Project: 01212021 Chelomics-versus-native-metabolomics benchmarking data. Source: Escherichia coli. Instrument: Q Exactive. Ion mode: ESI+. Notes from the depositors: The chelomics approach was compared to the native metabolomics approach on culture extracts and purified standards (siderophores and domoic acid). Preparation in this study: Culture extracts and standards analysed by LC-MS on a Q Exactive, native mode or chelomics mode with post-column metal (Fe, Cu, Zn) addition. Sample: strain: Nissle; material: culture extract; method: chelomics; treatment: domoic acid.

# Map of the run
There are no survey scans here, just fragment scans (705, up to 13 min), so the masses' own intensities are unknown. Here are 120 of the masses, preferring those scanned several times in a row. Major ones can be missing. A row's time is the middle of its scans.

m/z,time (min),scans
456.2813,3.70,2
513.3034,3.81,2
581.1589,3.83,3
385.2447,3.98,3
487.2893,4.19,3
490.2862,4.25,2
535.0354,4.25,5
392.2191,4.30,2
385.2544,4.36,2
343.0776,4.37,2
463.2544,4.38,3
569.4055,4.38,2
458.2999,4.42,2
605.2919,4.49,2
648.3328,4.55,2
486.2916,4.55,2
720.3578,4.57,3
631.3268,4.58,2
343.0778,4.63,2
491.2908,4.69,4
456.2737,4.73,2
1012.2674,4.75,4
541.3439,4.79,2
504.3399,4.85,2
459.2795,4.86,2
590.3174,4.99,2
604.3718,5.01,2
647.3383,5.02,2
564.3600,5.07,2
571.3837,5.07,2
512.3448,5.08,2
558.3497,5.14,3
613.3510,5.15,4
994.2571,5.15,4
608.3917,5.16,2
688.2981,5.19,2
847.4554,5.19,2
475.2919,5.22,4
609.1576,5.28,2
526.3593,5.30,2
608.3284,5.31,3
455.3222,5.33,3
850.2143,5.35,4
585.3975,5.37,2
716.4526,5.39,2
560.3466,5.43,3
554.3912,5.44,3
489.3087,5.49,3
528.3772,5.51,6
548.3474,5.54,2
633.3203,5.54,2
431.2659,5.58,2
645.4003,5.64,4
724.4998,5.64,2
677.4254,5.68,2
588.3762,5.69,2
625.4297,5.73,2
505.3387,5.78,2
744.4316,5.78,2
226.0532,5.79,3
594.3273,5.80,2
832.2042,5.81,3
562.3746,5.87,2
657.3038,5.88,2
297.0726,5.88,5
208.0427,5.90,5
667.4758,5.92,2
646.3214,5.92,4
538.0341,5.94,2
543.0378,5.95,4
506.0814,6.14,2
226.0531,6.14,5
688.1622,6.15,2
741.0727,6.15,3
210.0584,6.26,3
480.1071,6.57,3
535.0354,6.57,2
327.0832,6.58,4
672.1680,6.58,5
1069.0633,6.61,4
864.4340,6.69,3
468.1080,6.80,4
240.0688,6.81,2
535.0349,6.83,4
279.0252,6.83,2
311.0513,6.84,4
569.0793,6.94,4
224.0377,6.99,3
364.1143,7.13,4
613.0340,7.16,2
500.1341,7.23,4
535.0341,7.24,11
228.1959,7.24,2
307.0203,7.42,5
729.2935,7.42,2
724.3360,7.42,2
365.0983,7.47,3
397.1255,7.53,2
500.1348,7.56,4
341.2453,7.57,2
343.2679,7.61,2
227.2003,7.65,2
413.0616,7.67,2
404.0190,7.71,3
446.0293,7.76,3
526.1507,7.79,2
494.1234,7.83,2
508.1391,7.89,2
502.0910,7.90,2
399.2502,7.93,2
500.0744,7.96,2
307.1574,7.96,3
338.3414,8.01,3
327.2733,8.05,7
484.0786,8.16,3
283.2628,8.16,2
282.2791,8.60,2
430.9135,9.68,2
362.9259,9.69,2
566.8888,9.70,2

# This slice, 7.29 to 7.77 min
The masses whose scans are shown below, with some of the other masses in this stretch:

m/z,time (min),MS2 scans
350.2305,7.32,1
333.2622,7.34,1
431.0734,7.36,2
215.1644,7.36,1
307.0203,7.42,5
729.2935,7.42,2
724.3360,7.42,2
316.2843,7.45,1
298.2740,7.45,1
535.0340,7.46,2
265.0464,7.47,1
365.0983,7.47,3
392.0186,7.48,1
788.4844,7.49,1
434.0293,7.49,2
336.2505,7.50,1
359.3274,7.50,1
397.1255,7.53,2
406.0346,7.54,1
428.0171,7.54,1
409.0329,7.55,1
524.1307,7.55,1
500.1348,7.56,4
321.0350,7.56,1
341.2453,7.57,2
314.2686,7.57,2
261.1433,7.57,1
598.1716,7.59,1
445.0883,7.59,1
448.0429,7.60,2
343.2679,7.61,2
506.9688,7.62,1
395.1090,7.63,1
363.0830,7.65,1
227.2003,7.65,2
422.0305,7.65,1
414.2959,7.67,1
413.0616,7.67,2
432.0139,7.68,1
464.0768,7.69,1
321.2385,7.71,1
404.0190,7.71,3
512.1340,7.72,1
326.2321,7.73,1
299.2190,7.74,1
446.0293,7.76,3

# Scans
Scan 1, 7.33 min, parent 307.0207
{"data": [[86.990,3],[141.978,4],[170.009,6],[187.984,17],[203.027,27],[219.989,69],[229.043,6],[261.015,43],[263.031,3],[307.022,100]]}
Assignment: [M+H]+ of C13H10N2O3S2; best candidate, uncertain: O=C(O)C1CSC(c2csc(-c3ccccc3O)n2)=N1. Confidence 0.54. Likely class: Carboxylic acids and derivatives.
Ranked candidates for C13H10N2O3S2 [M+H]+:
  O=C(O)C1CSC(c2csc(-c3ccccc3O)n2)=N1, p=54%
  C=COc1ccc2nc(C3=NC(C(=O)O)CS3)sc2c1, p=6%
  O=C(O)C1CSC(C=Cc2nc3ccc(O)cc3s2)=N1, p=3%
  other, p=37%
Annotated peaks:
  86.990: C3H3OS+
  141.978: C5H4NS2+ loss of C8H7NO3
  170.009: C7H8NS2+ loss of C6H3NO3
  187.984: C6H6NO2S2+ loss of C7H5NO
  203.027: C10H7N2OS+ loss of C3H4O2S
  219.989: C10H6NOS2+ loss of C3H5NO2
  229.043: C12H9N2OS+ loss of CH2O2S
  261.015: C12H9N2OS2+ loss of CH2O2
  263.031: C12H11N2OS2+ loss of CO2
  307.022: C13H11N2O3S2+ (precursor)

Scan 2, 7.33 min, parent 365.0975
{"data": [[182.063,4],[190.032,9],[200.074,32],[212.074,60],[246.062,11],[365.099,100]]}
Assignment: Tentative composition C17H21N2O3S2+. Confidence 0.80.
Annotated peaks:
  182.063: C9H12NOS+ loss of C8H9NO2S
  190.032: C10H8NOS+ loss of C7H13NO2S
  200.074: C9H14NO2S+ loss of C8H7NOS
  212.074: C10H14NO2S+ loss of C7H7NOS
  246.062: C10H16NO2S2+ loss of C7H5NO
  365.099: C17H21N2O3S2+ (precursor)

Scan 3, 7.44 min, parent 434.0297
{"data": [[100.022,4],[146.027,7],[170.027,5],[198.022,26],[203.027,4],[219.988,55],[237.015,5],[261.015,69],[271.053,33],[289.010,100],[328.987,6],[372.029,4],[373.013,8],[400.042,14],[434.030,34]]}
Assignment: Ion C18H16N3O4S3+, likely [M+H]+ of C18H15N3O4S3; structure open. Confidence 0.80.
Ranked candidates for C18H15N3O4S3 [M+H]+:
  O=C(O)C1CSC(CC(=O)C2CSC(c3csc(-c4ccccc4O)n3)=N2)=N1 (in silico), p=16%
  other, p=84%
Annotated peaks:
  100.022: C4H6NS+
  146.027: C5H8NO2S+
  170.027: C7H8NO2S+
  198.022: C8H8NO3S+
  203.027: C10H7N2OS+
  219.988: C10H6NOS2+
  237.015: C10H9N2OS2+ loss of C8H7NO3S
  261.015: C12H9N2OS2+ loss of C6H7NO3S
  271.053: C14H11N2O2S+ loss of C4H5NO2S2
  289.010: C13H9N2O2S2+ loss of C5H7NO2S
  328.987: C15H9N2OS3+ loss of C3H7NO3
  372.029: C17H14N3OS3+ loss of CH2O3
  373.013: C17H13N2O2S3+ loss of CH3NO2
  400.042: C18H14N3O4S2+ loss of H2S
  434.030: C18H16N3O4S3+ (precursor)

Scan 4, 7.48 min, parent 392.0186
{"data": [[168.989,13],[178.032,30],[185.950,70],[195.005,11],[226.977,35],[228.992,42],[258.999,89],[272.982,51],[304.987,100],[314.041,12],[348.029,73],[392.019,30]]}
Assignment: Tentative composition C16H14N3O3S3+. Confidence 0.58.
Ranked candidates for C16H13N3O3S3 [M+H]+:
  O=C(O)C1CSC(c2csc(C3CSC(c4ccccc4O)=N3)n2)=N1 (in silico), p=18%
  other, p=82%
Annotated peaks:
  168.989: C6H5N2S2+
  178.032: C9H8NOS+
  195.005: C8H7N2S2+ loss of C8H7NO3S
  226.977: C8H7N2S3+ loss of C8H7NO3
  228.992: C8H9N2S3+ loss of C8H5NO3
  258.999: C12H7N2OS2+ loss of C4H7NO2S
  272.982: C9H9N2O2S3+ loss of C7H5NO
  304.987: C13H9N2OS3+ loss of C3H5NO2
  314.041: C15H12N3OS2+ loss of CH2O2S
  348.029: C15H14N3OS3+ loss of CO2
  392.019: C16H14N3O3S3+ (precursor)

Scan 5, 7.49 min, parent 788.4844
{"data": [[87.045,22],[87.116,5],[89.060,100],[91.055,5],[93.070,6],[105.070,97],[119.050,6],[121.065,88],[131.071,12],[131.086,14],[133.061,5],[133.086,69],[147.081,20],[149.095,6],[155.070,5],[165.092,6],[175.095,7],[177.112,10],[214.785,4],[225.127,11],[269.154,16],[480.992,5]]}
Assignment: Ion C40H70NO14+, likely [M+NH4]+ of C40H66O14; structure open. Confidence 0.80.
Annotated peaks:
  87.045: C4H7O2+
  87.116: C6H15+
  89.060: C4H9O2+
  91.055: C7H7+
  93.070: C7H9+
  105.070: C8H9+
  119.050: C8H7O+
  121.065: C8H9O+
  131.071: C6H11O3+
  131.086: C10H11+
  133.086: C6H13O3+
  147.081: C10H11O+
  155.070: C8H11O3+
  165.092: C10H13O2+
  177.112: C8H17O4+
  225.127: C16H17O+
  269.154: C18H21O2+

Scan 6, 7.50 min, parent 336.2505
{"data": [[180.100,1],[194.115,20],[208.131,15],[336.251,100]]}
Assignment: Ion formula C18H35NNaO3+; adduct and structure open. A better scan would help confirm this. Confidence 0.90.
Ranked candidates for C18H35NO3 [M+Na]+:
  N-palmitoylglycine, CCCCCCCCCCCCCCCC(=O)NCC(=O)O, p=22%
  other, p=78%
Annotated peaks:
  180.100: C8H15NNaO2+ loss of C10H20O
  194.115: C9H17NNaO2+ loss of C9H18O
  208.131: C10H19NNaO2+ loss of C8H16O
  336.251: C18H35NNaO3+ (precursor)

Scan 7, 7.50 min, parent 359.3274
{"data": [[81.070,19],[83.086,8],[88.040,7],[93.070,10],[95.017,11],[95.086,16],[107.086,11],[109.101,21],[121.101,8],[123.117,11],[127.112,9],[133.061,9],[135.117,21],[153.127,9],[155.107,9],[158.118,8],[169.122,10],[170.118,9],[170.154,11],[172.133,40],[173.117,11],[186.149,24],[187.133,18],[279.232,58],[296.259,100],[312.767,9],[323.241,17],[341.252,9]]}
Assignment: Tentative composition C20H43N2O3+. This spectrum alone may not be enough to confirm it. Confidence 0.50.
Annotated peaks:
  81.070: C6H9+
  83.086: C6H11+
  88.040: C3H6NO2+
  93.070: C7H9+
  95.086: C7H11+
  107.086: C8H11+
  109.101: C8H13+
  121.101: C9H13+
  123.117: C9H15+
  127.112: C8H15O+
  133.061: C4H9N2O3+
  135.117: C10H15+
  153.127: C10H17O+
  155.107: C9H15O2+
  158.118: C8H16NO2+
  169.122: C10H17O2+
  170.118: C9H16NO2+
  170.154: C10H20NO+ loss of C10H23NO2
  172.133: C9H18NO2+ loss of C11H25NO
  173.117: C9H17O3+ loss of C11H26N2
  186.149: C10H20NO2+ loss of C10H23NO
  187.133: C10H19O3+ loss of C10H24N2
  296.259: C18H34NO2+

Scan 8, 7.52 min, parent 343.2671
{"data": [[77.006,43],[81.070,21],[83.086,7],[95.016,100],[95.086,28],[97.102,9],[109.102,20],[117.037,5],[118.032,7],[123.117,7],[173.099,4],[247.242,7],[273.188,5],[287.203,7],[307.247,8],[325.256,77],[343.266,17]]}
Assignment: Ion C20H39O2S+, likely [M+H]+ of C20H38O2S; structure open. Confidence 0.75.
Ranked candidates for C20H38O2S [M+H]+:
  CCCCCC=CCC=CCCCCCCCCS(=O)CCO (in silico), p=18%
  other, p=82%
Annotated peaks:
  77.006: C2H5OS+
  81.070: C6H9+
  83.086: C6H11+
  95.016: C2H7O2S+
  95.086: C7H11+
  97.102: C7H13+
  109.102: C8H13+
  117.037: C5H9OS+
  123.117: C9H15+
  173.099: C9H17OS+ loss of C11H22O
  247.242: C18H31+
  273.188: C15H29O2S+ loss of C5H10
  307.247: C20H35S+ loss of 2 H2O
  325.256: C20H37OS+ loss of H2O
  343.266: C20H39O2S+ (precursor)

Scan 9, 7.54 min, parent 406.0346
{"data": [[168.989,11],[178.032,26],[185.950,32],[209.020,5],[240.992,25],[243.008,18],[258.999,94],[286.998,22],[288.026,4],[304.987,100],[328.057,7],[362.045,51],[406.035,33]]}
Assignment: Ion C17H16N3O3S3+, likely [M+H]+ of C17H15N3O3S3; structure open. Confidence 0.74.
Ranked candidates for C17H15N3O3S3 [M+H]+:
  CC1(C(=O)O)CSC(c2csc(C3CSC(c4ccccc4O)=N3)n2)=N1 (in silico), p=22%
  other, p=78%
Annotated peaks:
  168.989: C6H5N2S2+
  178.032: C9H8NOS+
  209.020: C9H9N2S2+ loss of C8H7NO3S
  240.992: C9H9N2S3+ loss of C8H7NO3
  243.008: C9H11N2S3+ loss of C8H5NO3
  258.999: C12H7N2OS2+ loss of C5H9NO2S
  286.998: C10H11N2O2S3+ loss of C7H5NO
  288.026: C13H10N3OS2+ loss of C4H6O2S
  304.987: C13H9N2OS3+ loss of C4H7NO2
  328.057: C16H14N3OS2+ loss of CH2O2S
  362.045: C16H16N3OS3+ loss of CO2
  406.035: C17H16N3O3S3+ (precursor)

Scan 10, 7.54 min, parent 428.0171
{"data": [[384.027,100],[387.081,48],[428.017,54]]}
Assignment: Elutes with scan 9, and the two masses fit one molecule, C17H15N3O3S3, as [M+H]+ there and [M+Na]+ here. The ion is then C17H15N3NaO3S3+.
Annotated peaks:
  384.027: C16H15N3NaOS3+ loss of CO2
  428.017: C17H15N3NaO3S3+ (precursor)

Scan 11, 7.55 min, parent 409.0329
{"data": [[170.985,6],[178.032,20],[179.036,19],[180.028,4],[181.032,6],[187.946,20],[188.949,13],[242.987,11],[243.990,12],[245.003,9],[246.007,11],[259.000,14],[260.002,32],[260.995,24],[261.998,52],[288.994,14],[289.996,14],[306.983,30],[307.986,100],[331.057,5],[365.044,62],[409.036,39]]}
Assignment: Likely iron adduct ion: FeC9H23NO11S+. Confidence 0.64.

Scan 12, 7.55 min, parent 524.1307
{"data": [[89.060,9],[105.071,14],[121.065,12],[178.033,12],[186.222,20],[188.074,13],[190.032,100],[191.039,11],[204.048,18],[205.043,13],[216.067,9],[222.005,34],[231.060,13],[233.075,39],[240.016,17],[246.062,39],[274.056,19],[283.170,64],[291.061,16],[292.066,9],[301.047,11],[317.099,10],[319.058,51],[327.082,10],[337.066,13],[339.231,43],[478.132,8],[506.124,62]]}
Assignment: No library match. Tentative formulas, best first: C20H27N3NaO10S+, score 0.57; C26H26N3O5S2+, score 0.22. The first would be C20H27N3O10S as [M+Na]+. Under C20H27N3NaO10S+: peaks explained: 506.124 C20H25N3NaO9S+, 274.056 C10H12NO8+, 246.062 C9H12NO7+, 216.067 C7H15NNaO3S+, 188.074 C8H14NO2S+, 121.065 C8H9O+, 105.071 C8H9+, 89.060 C4H9O2+.

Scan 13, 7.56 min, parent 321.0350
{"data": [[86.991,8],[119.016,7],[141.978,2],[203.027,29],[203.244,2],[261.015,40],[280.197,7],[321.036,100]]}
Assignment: [M+H]+ of C14H12N2O3S2; best candidate, uncertain: COC(=O)C1CSC(c2csc(-c3ccccc3O)n2)=N1. Confidence 0.51. Likely class: Carboxylic acids and derivatives.
Ranked candidates for C14H12N2O3S2 [M+H]+:
  COC(=O)C1CSC(c2csc(-c3ccccc3O)n2)=N1, p=51%
  COC(=O)C1CSC(C=Cc2nc3ccc(O)cc3s2)=N1, p=5%
  other, p=44%
Annotated peaks:
  86.991: C3H3OS+
  119.016: C4H7O2S+
  141.978: C5H4NS2+ loss of C9H9NO3
  203.027: C10H7N2OS+ loss of C4H6O2S
  261.015: C12H9N2OS2+ loss of C2H4O2
  321.036: C14H13N2O3S2+ (precursor)

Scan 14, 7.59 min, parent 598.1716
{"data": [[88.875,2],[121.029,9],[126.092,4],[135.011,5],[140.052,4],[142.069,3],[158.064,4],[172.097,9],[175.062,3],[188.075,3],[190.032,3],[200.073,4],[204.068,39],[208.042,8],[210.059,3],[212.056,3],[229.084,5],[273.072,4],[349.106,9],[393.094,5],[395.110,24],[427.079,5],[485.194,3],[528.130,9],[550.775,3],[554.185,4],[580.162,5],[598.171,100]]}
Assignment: Tentative composition C26H36N3O7S3+. Confidence 0.64.
Annotated peaks:
  121.029: C7H5O2+
  126.092: C7H12NO+
  135.011: C4H7O3S+
  142.069: C7H12NS+
  158.064: C7H12NOS+
  172.097: C8H14NO3+
  175.062: C8H15S2+
  188.075: C8H14NO2S+
  190.032: C10H8NOS+
  200.073: C9H14NO2S+
  208.042: C10H10NO2S+
  210.059: C10H12NO2S+
  393.094: C18H21N2O4S2+
  395.110: C18H23N2O4S2+
  427.079: C15H25NO7S3+•
  528.130: C22H30N3O6S3+ loss of C4H6O
  554.185: C25H36N3O5S3+ loss of CO2
  580.162: C26H34N3O6S3+ loss of H2O
  598.171: C26H36N3O7S3+ (precursor)

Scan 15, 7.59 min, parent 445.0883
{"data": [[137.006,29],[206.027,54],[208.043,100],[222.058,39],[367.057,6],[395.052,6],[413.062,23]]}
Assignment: Tentative composition C21H21N2O5S2+. Confidence 0.84.
Annotated peaks:
  137.006: C7H5OS+
  206.027: C10H8NO2S+
  208.043: C10H10NO2S+
  222.058: C11H12NO2S+
  367.057: C19H15N2O2S2+ loss of C2H6O3
  395.052: C20H15N2O3S2+
  413.062: C20H17N2O4S2+ loss of CH4O

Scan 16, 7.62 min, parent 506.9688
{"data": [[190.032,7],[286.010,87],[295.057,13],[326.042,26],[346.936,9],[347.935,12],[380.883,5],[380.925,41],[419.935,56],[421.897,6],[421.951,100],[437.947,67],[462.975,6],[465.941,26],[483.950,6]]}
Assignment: Reads as inorganic or metal-containing ion. Confidence 0.80.

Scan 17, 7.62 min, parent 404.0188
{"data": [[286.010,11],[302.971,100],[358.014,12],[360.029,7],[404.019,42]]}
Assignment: Ion C17H14N3O3S3+, likely [M+H]+ of C17H13N3O3S3; structure open. Confidence 0.76.
Ranked candidates for C17H13N3O3S3 [M+H]+:
  CC1(C(=O)O)CSC(c2csc(-c3csc(-c4ccccc4O)n3)n2)=N1 (in silico), p=15%
  other, p=85%
Annotated peaks:
  286.010: C13H8N3OS2+ loss of C4H6O2S
  302.971: C13H7N2OS3+ loss of C4H7NO2
  358.014: C16H12N3OS3+ loss of CH2O2
  360.029: C16H14N3OS3+ loss of CO2
  404.019: C17H14N3O3S3+ (precursor)

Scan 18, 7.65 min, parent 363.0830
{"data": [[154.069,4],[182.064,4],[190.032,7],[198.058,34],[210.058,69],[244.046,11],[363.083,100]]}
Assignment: Ion C17H19N2O3S2+, likely [M+H]+ of C17H18N2O3S2; structure open. Confidence 0.82.
Annotated peaks:
  154.069: C8H12NS+
  182.064: C9H12NOS+ loss of C8H7NO2S
  190.032: C10H8NOS+ loss of C7H11NO2S
  198.058: C9H12NO2S+ loss of C8H7NOS
  210.058: C10H12NO2S+ loss of C7H7NOS
  244.046: C10H14NO2S2+ loss of C7H5NO
  363.083: C17H19N2O3S2+ (precursor)

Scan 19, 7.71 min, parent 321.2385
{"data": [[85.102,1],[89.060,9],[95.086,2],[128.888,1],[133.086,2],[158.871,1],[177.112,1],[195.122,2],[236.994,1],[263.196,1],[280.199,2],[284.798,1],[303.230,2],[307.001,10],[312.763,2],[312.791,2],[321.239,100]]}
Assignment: Ion formula C18H34NaO3+; adduct and structure open. This ion alone may not settle the call.

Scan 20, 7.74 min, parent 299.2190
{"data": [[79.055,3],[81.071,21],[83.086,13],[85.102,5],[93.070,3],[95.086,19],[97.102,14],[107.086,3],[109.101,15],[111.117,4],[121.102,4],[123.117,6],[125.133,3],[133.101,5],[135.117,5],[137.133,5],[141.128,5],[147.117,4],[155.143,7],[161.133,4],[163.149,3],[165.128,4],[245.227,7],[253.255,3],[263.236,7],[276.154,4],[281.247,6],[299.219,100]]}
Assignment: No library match. Formula: undetermined. Fragments with one fitting formula: 97.102 C7H13+, 95.086 C7H11+, 93.070 C7H9+, 85.102 C6H13+, 83.086 C6H11+, 81.071 C6H9+, 79.055 C6H7+.

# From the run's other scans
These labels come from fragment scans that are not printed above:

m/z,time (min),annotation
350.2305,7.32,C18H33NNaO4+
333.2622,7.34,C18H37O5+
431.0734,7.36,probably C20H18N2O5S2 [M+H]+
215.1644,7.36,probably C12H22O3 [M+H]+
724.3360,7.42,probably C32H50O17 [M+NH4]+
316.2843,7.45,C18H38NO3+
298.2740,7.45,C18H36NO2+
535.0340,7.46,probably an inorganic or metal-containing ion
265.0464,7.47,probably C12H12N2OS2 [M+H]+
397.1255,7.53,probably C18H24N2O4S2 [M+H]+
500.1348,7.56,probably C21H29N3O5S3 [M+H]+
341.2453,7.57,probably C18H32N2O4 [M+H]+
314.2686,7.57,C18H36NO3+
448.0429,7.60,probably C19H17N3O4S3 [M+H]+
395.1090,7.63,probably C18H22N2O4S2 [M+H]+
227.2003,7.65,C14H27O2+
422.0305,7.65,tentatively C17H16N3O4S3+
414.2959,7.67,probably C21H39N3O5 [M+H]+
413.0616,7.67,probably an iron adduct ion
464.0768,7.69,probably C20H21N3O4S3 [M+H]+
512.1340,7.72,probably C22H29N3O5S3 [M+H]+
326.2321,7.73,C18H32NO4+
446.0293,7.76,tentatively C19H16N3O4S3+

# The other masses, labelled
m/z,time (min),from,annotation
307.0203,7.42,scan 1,"tentatively O=C(O)C1CSC(c2csc(-c3ccccc3O)n2)=N1, C13H10N2O3S2 [M+H]+"
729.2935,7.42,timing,probably [M+Na]+ of the molecule that gives 724.3360 (C32H50O17)
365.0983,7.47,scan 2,tentatively C17H21N2O3S2+
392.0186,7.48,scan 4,tentatively C16H14N3O3S3+
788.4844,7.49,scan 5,probably C40H66O14 [M+NH4]+
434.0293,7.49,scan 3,probably C18H15N3O4S3 [M+H]+
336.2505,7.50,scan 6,probably C18H35NNaO3+
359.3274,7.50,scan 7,tentatively C20H43N2O3+
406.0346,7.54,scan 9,probably C17H15N3O3S3 [M+H]+
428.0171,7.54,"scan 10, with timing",probably [M+Na]+ of the molecule that gives 406.0346 (C17H15N3O3S3)
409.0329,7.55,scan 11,probably an iron adduct ion
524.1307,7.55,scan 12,unknown
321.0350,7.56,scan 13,"tentatively COC(=O)C1CSC(c2csc(-c3ccccc3O)n2)=N1, C14H12N2O3S2 [M+H]+"
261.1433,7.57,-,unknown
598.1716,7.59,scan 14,tentatively C26H36N3O7S3+
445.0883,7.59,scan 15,tentatively C21H21N2O5S2+
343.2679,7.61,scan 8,probably C20H38O2S [M+H]+
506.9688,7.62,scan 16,probably an inorganic or metal-containing ion
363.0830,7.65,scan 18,probably C17H18N2O3S2 [M+H]+
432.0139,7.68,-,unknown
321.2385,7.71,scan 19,probably C18H34NaO3+
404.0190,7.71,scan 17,probably C17H13N3O3S3 [M+H]+
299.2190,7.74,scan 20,unknown

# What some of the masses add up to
- At 7.42 min, 2 masses probably come from one molecule, C32H50O17: 724.3360 [M+NH4]+ and 729.2935 [M+Na]+.
- At 7.54 min, 2 masses probably come from one molecule, C17H15N3O3S3: 406.0346 [M+H]+ and 428.0171 [M+Na]+.